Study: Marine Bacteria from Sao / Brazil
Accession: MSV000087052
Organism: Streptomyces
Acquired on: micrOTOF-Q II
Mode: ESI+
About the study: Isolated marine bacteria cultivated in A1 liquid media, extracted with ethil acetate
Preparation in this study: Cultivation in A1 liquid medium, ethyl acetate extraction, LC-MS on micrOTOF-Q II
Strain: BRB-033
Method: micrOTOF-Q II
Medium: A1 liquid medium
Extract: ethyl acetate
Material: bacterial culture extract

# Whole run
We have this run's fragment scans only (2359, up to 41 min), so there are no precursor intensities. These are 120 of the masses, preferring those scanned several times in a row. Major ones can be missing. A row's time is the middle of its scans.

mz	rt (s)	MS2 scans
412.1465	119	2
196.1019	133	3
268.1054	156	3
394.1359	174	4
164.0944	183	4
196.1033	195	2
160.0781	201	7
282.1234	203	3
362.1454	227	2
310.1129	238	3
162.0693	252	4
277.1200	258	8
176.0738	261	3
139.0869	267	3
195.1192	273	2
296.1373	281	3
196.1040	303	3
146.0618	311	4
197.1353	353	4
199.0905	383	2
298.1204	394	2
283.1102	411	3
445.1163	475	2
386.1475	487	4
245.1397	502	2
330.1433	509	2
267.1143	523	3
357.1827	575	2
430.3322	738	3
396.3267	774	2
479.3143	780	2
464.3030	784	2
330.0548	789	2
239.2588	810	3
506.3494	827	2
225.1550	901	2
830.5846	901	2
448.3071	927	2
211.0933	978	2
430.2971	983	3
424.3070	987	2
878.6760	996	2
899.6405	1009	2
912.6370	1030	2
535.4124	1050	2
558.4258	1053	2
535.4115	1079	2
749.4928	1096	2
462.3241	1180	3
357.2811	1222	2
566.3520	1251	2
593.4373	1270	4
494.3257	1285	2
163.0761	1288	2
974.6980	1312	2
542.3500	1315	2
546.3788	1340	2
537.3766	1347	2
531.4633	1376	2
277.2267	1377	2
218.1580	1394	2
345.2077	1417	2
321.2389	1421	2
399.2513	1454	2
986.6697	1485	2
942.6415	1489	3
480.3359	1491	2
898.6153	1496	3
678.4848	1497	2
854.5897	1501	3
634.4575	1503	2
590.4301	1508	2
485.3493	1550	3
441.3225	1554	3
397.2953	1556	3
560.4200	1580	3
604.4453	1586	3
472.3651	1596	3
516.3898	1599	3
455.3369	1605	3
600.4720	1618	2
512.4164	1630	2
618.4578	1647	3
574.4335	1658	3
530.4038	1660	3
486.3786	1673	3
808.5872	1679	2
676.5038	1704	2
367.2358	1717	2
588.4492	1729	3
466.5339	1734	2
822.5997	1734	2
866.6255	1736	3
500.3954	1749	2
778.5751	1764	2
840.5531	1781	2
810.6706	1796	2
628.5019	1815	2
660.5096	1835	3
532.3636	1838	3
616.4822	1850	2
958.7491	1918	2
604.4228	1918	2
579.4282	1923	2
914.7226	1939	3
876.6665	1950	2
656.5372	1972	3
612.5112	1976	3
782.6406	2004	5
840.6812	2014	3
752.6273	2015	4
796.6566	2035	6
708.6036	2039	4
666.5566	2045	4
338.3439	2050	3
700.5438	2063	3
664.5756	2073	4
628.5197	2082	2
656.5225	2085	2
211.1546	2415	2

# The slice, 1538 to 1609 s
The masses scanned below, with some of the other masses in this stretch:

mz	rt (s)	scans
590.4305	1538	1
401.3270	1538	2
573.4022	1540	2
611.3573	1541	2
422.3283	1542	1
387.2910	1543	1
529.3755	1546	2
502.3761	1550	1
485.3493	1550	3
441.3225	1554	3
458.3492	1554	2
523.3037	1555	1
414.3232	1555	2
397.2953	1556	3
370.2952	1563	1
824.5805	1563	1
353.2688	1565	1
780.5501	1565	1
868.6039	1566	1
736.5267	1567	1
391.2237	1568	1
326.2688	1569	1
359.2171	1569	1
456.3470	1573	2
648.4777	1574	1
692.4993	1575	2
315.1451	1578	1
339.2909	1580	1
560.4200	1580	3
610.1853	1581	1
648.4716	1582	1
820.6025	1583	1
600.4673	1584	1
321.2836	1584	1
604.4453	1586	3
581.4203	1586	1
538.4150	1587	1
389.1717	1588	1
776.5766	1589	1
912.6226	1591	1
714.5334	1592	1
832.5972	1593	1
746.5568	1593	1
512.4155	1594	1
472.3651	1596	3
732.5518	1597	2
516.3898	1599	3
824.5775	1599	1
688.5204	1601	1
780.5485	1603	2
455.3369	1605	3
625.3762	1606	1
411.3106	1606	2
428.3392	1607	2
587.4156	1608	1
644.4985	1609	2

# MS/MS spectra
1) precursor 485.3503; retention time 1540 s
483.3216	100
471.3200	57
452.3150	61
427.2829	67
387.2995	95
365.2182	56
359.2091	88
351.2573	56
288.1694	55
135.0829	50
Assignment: Ion formula probably C27H49O7+. Another ion of the same compound would help confirm this. Some main peaks are unassigned, so the spectrum may be mixed.

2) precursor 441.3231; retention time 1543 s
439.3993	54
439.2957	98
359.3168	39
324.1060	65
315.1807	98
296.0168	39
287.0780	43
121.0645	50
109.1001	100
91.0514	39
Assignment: Ion formula probably C25H45O6+. Another ion of the same compound would help confirm this. Some main peaks are unassigned, so the spectrum may be mixed.

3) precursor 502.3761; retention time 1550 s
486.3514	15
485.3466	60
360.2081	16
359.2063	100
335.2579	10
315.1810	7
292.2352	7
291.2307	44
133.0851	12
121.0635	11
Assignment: Ion C27H52NO7+, likely [M+NH4]+ of C27H48O7; structure open.
Ranked candidates for C27H48O7 [M+NH4]+: CCCCCCC(C)(C)c1ccc(OCCOCCOCCOCCOCCOCCO)cc1, p=0.16; CCCCCCCCCc1ccc(OCCOCCOCCOCCOCCOCCO)cc1, p=0.04; not listed, p=0.80
Annotated peaks: 121.0635 = C8H9O+; 315.1810 = C16H27O6+; 359.2063 = C18H31O7+; 485.3466 = C27H49O7+ (loss of NH3)

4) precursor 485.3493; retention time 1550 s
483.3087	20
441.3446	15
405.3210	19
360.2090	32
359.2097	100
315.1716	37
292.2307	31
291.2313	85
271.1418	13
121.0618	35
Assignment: Appears at about the same time as scan 3, and the two masses fit one molecule, C27H48O7, as [M+NH4]+ there and [M+H]+ here. The ion is then C27H49O7+.

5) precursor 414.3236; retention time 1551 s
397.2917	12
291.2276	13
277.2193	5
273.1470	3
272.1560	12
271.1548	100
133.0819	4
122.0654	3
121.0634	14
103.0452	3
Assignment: Ion C23H44NO5+, likely [M+NH4]+ of C23H40O5; structure open. A better scan would help confirm this.
Ranked candidates for C23H40O5 [M+NH4]+: CCCCCCC(C)(C)c1ccc(OCCOCCOCCOCCO)cc1, p=0.33; not listed, p=0.67
Annotated peaks: 121.0634 = C8H9O+; 271.1548 = C14H23O5+; 397.2917 = C23H41O5+ (loss of NH3)

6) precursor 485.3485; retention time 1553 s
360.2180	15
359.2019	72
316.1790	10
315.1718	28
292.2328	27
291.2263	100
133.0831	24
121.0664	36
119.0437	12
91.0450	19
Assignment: Comes out with scan 3, and the two masses fit one molecule, C27H48O7, as [M+NH4]+ there and [M+H]+ here. The ion is then C27H49O7+.

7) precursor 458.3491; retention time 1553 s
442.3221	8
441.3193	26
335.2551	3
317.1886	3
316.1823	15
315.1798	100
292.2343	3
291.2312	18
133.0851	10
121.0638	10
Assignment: Ion C25H48NO6+, likely [M+NH4]+ of C25H44O6; structure open.
Ranked candidates for C25H44O6 [M+NH4]+: CCCCCCC(C)(C)c1ccc(OCCOCCOCCOCCOCCO)cc1, p=0.26; CCCCCCCCCc1ccc(OCCOCCOCCOCCOCCO)cc1, p=0.11; CCCCCC(C)(CC)c1ccc(OCCOCCOCCOCCOCCO)cc1, p=0.04; not listed, p=0.59
Annotated peaks: 121.0638 = C8H9O+; 315.1798 = C16H27O6+; 441.3193 = C25H45O6+ (loss of NH3)

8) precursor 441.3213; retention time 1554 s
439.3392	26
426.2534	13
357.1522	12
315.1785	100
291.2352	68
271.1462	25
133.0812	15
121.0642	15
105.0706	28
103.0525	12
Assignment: Appears at about the same time as scan 7, and together they fit one molecule, C25H44O6, as [M+NH4]+ there and [M+H]+ here. The ion is then C25H45O6+.

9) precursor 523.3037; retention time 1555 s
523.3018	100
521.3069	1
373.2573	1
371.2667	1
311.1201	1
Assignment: Appears at about the same time as scan 3, and the two masses fit one molecule, C27H48O7, as [M+NH4]+ there and [M+K]+ here. So this ion is probably C27H48KO7+.

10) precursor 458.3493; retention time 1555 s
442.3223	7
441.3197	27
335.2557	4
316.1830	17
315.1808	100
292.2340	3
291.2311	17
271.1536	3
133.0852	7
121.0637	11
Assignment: Ion C25H48NO6+, likely [M+NH4]+ of C25H44O6; structure open.
Ranked candidates for C25H44O6 [M+NH4]+: CCCCCCC(C)(C)c1ccc(OCCOCCOCCOCCOCCO)cc1, p=0.26; CCCCCCCCCc1ccc(OCCOCCOCCOCCOCCO)cc1, p=0.11; CCCCCC(C)(CC)c1ccc(OCCOCCOCCOCCOCCO)cc1, p=0.04; not listed, p=0.59
Annotated peaks: 121.0637 = C8H9O+; 315.1808 = C16H27O6+; 441.3197 = C25H45O6+ (loss of NH3)

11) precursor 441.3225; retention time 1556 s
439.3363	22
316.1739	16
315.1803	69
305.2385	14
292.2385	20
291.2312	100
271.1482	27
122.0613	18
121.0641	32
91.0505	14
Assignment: Comes out with scan 7, and together they fit one molecule, C25H44O6, as [M+NH4]+ there and [M+H]+ here. So this ion is probably C25H45O6+.
Annotated peaks: 121.0641 = C8H9O+; 291.2312 = C19H31O2+; 315.1803 = C16H27O6+

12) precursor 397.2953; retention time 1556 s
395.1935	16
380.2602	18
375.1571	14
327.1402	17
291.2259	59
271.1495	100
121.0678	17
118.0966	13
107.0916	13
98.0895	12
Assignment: Comes out with scan 5, and the two masses fit one molecule, C23H40O5, as [M+NH4]+ there and [M+H]+ here. The ion is then C23H41O5+.

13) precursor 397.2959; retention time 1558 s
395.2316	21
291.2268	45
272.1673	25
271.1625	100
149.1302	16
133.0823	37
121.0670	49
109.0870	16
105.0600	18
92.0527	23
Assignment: Comes out with scan 5, and together they fit one molecule, C23H40O5, as [M+NH4]+ there and [M+H]+ here. The ion is then C23H41O5+.

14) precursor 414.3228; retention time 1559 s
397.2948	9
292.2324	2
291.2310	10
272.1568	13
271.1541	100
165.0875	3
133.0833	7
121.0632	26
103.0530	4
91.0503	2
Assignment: Tentatively CCCCCCC(C)(C)c1ccc(OCCOCCOCCOCCO)cc1 or a related isomer (C23H40O5, [M+NH4]+).
Ranked candidates for C23H40O5 [M+NH4]+: CCCCCCC(C)(C)c1ccc(OCCOCCOCCOCCO)cc1, p=0.41; not listed, p=0.59
Annotated peaks: 103.0530 = C8H7+; 121.0632 = C8H9O+; 271.1541 = C14H23O5+; 397.2948 = C23H41O5+ (loss of NH3)

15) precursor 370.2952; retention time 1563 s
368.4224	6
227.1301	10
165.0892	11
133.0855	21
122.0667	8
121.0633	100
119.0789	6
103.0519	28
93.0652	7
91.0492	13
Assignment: Ion C21H40NO4+, likely [M+NH4]+ of C21H36O4; structure open.
Ranked candidates for C21H36O4 [M+NH4]+: CCCCCCC(C)(C)c1ccc(OCCOCCOCCO)cc1, p=0.16; not listed, p=0.84
Annotated peaks: 121.0633 = C8H9O+; 165.0892 = C10H13O2+

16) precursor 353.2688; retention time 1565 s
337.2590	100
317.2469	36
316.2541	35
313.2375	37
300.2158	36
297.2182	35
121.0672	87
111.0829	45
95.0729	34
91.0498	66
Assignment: Ion formula probably C21H37O4+. Another ion of the same compound would help confirm this. Some main peaks are unassigned, so the spectrum may be mixed.

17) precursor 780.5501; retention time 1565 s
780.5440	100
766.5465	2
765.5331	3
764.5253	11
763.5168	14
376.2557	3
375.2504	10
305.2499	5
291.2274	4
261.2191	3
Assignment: Losses from the precursor: NH3 to 763.5168.

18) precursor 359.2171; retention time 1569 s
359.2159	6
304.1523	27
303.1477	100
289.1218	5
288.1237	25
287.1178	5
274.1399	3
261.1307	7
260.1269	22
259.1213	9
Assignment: The ion is C24H27N2O+.
Annotated peaks: 259.1213 = C18H15N2+; 287.1178 = C19H15N2O+ (loss of C5H12); 303.1477 = C20H19N2O+ (loss of C4H8)

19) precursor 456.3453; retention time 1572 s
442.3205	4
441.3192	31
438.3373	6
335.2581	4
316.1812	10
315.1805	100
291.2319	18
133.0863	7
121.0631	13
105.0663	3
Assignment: Candidate ion formulas, none certain: C24H46N3O5+, score 0.40.

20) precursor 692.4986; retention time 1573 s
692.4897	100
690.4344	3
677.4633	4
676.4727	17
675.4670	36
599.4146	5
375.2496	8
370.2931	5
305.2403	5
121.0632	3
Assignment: Ion C36H70NO11+, likely [M+NH4]+ of C36H66O11; structure open.
Ranked candidates for C36H66O11 [M+NH4]+: CCCCCCCCCCc1ccc(OCCOCCOCCOCCOCCOCCOCCOCCOCCOCCO)cc1 (in silico), p=0.15; not listed, p=0.85
Annotated peaks: 121.0632 = C8H9O+; 370.2931 = C21H40NO4+; 375.2496 = C23H35O4+; 599.4146 = C33H59O9+; 675.4670 = C36H67O11+ (loss of NH3); 692.4897 = precursor

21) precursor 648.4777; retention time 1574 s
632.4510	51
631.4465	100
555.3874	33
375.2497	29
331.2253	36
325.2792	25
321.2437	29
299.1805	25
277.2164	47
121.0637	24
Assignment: Ion formula probably C34H66NO10+. A better scan would help confirm this.
Annotated peaks: 121.0637 = C8H9O+; 277.2164 = C18H29O2+; 331.2253 = C21H31O3+; 555.3874 = C31H55O8+

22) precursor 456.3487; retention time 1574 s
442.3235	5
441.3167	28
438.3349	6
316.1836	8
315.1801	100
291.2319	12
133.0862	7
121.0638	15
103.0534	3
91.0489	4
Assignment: Candidate ion formulas, none certain: C24H46N3O5+, score 0.11.

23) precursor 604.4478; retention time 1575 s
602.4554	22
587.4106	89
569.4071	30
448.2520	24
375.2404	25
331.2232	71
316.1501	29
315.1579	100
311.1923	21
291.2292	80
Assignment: Ion formula probably C32H62NO9+. A better scan would help confirm this.
Annotated peaks: 291.2292 = C19H31O2+; 315.1579 = C19H23O4+; 331.2232 = C21H31O3+; 448.2520 = C21H38NO9+; 569.4071 = C32H57O8+ (loss of H2O + NH3); 587.4106 = C32H59O9+ (loss of NH3)

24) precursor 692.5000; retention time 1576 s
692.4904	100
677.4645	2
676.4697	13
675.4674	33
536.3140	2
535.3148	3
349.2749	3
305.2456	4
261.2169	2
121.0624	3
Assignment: Ion C36H70NO11+, likely [M+NH4]+ of C36H66O11; structure open.
Ranked candidates for C36H66O11 [M+NH4]+: CCCCCCCCCCc1ccc(OCCOCCOCCOCCOCCOCCOCCOCCOCCOCCO)cc1 (in silico), p=0.15; not listed, p=0.85
Annotated peaks: 121.0624 = C8H9O+; 305.2456 = C20H33O2+; 675.4674 = C36H67O11+ (loss of NH3); 692.4904 = precursor

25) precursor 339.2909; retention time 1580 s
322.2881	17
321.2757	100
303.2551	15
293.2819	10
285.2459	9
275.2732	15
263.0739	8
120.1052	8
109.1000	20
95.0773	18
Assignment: Ion formula probably C21H39O3+.
Annotated peaks: 109.1000 = C8H13+; 275.2732 = C20H35+ (loss of CH2O2 + H2O); 293.2819 = C20H37O+ (loss of CH2O2); 321.2757 = C21H37O2+ (loss of H2O)

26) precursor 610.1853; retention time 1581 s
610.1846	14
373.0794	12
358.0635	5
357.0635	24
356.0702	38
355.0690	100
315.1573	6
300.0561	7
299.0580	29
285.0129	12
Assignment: Likely siloxane background ion.

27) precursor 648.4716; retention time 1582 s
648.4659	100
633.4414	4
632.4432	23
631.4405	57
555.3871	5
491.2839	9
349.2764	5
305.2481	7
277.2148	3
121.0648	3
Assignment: Ion C34H66NO10+, likely [M+NH4]+ of C34H62O10; structure open.
Ranked candidates for C34H62O10 [M+NH4]+: CCCCCCCCCCc1ccc(OCCOCCOCCOCCOCCOCCOCCOCCOCCO)cc1 (in silico), p=0.16; CCC(C)(C)c1ccc(OCCOCCOCCOCCOCCOCCOCCOCCOCCO)c(C(C)(C)CC)c1, p=0.07; not listed, p=0.77
Annotated peaks: 121.0648 = C8H9O+; 277.2148 = C18H29O2+; 305.2481 = C20H33O2+; 491.2839 = C24H43O10+; 555.3871 = C31H55O8+; 631.4405 = C34H63O10+ (loss of NH3); 648.4659 = precursor

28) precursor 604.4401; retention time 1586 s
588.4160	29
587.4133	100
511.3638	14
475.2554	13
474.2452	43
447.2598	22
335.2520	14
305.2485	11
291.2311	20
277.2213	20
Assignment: Ion C32H62NO9+, likely [M+NH4]+ of C32H58O9; structure open.
Annotated peaks: 291.2311 = C19H31O2+; 305.2485 = C20H33O2+; 447.2598 = C22H39O9+; 511.3638 = C29H51O7+; 587.4133 = C32H59O9+ (loss of NH3)

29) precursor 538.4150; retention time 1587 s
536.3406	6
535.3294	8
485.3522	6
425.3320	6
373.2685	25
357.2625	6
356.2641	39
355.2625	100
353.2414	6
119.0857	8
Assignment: Ion C31H56NO6+, likely [M+NH4]+ of C31H52O6; structure open. Some main peaks are unassigned, so the spectrum may be mixed.

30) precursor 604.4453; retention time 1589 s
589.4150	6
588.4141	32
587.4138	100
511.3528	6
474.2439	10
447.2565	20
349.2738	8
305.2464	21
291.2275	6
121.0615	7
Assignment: Ion formula probably C32H62NO9+.
Annotated peaks: 291.2275 = C19H31O2+; 305.2464 = C20H33O2+; 447.2565 = C22H39O9+; 587.4138 = C32H59O9+ (loss of NH3); 588.4141 = C31H58NO9+ (loss of CH4)

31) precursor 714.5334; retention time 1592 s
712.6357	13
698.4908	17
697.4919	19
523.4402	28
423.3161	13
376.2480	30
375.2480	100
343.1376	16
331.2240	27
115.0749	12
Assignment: Candidate ion formulas, none certain: C43H72NO7+, score 0.08.

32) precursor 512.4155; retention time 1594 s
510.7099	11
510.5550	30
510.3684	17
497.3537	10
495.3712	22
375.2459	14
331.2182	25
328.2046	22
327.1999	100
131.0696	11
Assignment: No annotation.

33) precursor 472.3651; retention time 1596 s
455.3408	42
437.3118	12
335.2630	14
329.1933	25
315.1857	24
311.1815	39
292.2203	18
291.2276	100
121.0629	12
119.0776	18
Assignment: Ion formula probably C26H50NO6+. A better scan would help confirm this. Some main peaks are unassigned, so the spectrum may be mixed.

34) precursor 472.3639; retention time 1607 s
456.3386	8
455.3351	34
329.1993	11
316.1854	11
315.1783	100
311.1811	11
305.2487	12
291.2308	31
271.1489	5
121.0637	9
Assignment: Ion C26H50NO6+, likely [M+NH4]+ of C26H46O6; structure open.
Annotated peaks: 121.0637 = C8H9O+; 315.1783 = C16H27O6+; 455.3351 = C26H47O6+ (loss of NH3)

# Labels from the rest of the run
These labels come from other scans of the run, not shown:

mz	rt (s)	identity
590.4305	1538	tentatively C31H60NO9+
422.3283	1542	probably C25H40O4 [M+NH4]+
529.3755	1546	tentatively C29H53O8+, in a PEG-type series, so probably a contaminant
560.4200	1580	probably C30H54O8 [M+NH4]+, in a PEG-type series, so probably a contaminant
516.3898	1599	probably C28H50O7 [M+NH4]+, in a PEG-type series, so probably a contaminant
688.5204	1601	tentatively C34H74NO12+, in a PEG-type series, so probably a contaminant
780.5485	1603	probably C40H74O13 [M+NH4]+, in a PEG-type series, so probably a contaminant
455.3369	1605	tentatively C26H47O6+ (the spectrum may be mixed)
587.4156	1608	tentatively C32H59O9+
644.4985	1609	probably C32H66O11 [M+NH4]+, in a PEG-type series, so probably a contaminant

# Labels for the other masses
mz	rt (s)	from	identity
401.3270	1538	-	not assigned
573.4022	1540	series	probably an ethoxylated polymer, in a series 44.026 Da apart in neutral mass
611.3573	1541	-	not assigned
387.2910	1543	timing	probably [M+H-H2O]+ of the molecule that gives 422.3283 (C25H40O4)
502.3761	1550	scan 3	probably C27H48O7 [M+NH4]+, in a PEG-type series, so probably a contaminant
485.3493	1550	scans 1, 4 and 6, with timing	probably [M+H]+ of the molecule that gives 502.3761 (C27H48O7), in a PEG-type series, so probably a contaminant
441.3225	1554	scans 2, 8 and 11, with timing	probably [M+H]+ of the molecule that gives 458.3492 (C25H44O6), in a PEG-type series, so probably a contaminant
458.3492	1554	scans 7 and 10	probably C25H44O6 [M+NH4]+, in a PEG-type series, so probably a contaminant
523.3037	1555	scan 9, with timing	probably [M+K]+ of the molecule that gives 502.3761 (C27H48O7), in a PEG-type series, so probably a contaminant
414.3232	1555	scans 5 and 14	tentatively CCCCCCC(C)(C)c1ccc(OCCOCCOCCOCCO)cc1 or an isomer, C23H40O5 [M+NH4]+, usually a lab contaminant
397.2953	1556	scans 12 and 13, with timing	probably [M+H]+ of the molecule that gives 414.3232 (tentatively CCCCCCC(C)(C)c1ccc(OCCOCCOCCOCCO)cc1 or an isomer), usually a lab contaminant
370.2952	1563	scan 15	probably C21H36O4 [M+NH4]+, in a PEG-type series, so probably a contaminant
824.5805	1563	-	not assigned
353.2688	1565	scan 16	tentatively C21H37O4+ (the spectrum may be mixed)
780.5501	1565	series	probably an ethoxylated polymer, in a series 44.026 Da apart in neutral mass
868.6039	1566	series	probably an ethoxylated polymer, in a series 44.026 Da apart in neutral mass
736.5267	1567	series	probably an ethoxylated polymer, in a series 44.026 Da apart in neutral mass
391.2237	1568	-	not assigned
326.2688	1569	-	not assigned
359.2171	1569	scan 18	C24H27N2O+
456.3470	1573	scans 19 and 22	not assigned
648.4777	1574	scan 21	tentatively C34H66NO10+, in a PEG-type series, so probably a contaminant
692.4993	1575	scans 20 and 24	probably C36H66O11 [M+NH4]+, in a PEG-type series, so probably a contaminant
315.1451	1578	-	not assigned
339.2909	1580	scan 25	tentatively C21H39O3+
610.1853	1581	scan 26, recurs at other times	probably a siloxane background ion (perhaps background, or a peak's tail)
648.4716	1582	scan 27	probably C34H62O10 [M+NH4]+, in a PEG-type series, so probably a contaminant
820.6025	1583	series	probably an ethoxylated polymer, in a series 44.026 Da apart in neutral mass
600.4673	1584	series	probably an ethoxylated polymer, in a series 44.026 Da apart in neutral mass
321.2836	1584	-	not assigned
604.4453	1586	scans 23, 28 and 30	probably C32H58O9 [M+NH4]+, in a PEG-type series, so probably a contaminant
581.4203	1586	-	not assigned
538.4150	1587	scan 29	probably C31H52O6 [M+NH4]+ (the spectrum may be mixed)
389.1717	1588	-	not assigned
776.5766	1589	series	probably an ethoxylated polymer, in a series 44.026 Da apart in neutral mass
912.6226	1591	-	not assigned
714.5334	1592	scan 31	not assigned
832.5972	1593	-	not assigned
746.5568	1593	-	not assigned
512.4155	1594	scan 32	not assigned
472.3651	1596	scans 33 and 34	probably C26H46O6 [M+NH4]+, in a PEG-type series, so probably a contaminant
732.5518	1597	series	probably an ethoxylated polymer, in a series 44.026 Da apart in neutral mass
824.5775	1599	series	probably an ethoxylated polymer, in a series 44.026 Da apart in neutral mass
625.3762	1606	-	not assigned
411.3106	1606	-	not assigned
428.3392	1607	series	probably an ethoxylated polymer, in a series 44.026 Da apart in neutral mass

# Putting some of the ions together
- At 1542 s, 2 masses probably come from one molecule, C25H40O4: 422.3283 [M+NH4]+ and 387.2910 [M+H-H2O]+.
- At 1550 s, 3 masses probably come from one molecule, C27H48O7, in a PEG-type series, so probably a contaminant: 502.3761 [M+NH4]+, 485.3493 [M+H]+ and 523.3037 [M+K]+.
- At 1554 s, 2 masses probably come from one molecule, C25H44O6, in a PEG-type series, so probably a contaminant: 458.3492 [M+NH4]+ and 441.3225 [M+H]+.
- At 1555 s, 2 masses probably come from one molecule, tentatively CCCCCCC(C)(C)c1ccc(OCCOCCOCCOCCO)cc1 or an isomer (C23H40O5), usually a lab contaminant: 414.3232 [M+NH4]+ and 397.2953 [M+H]+.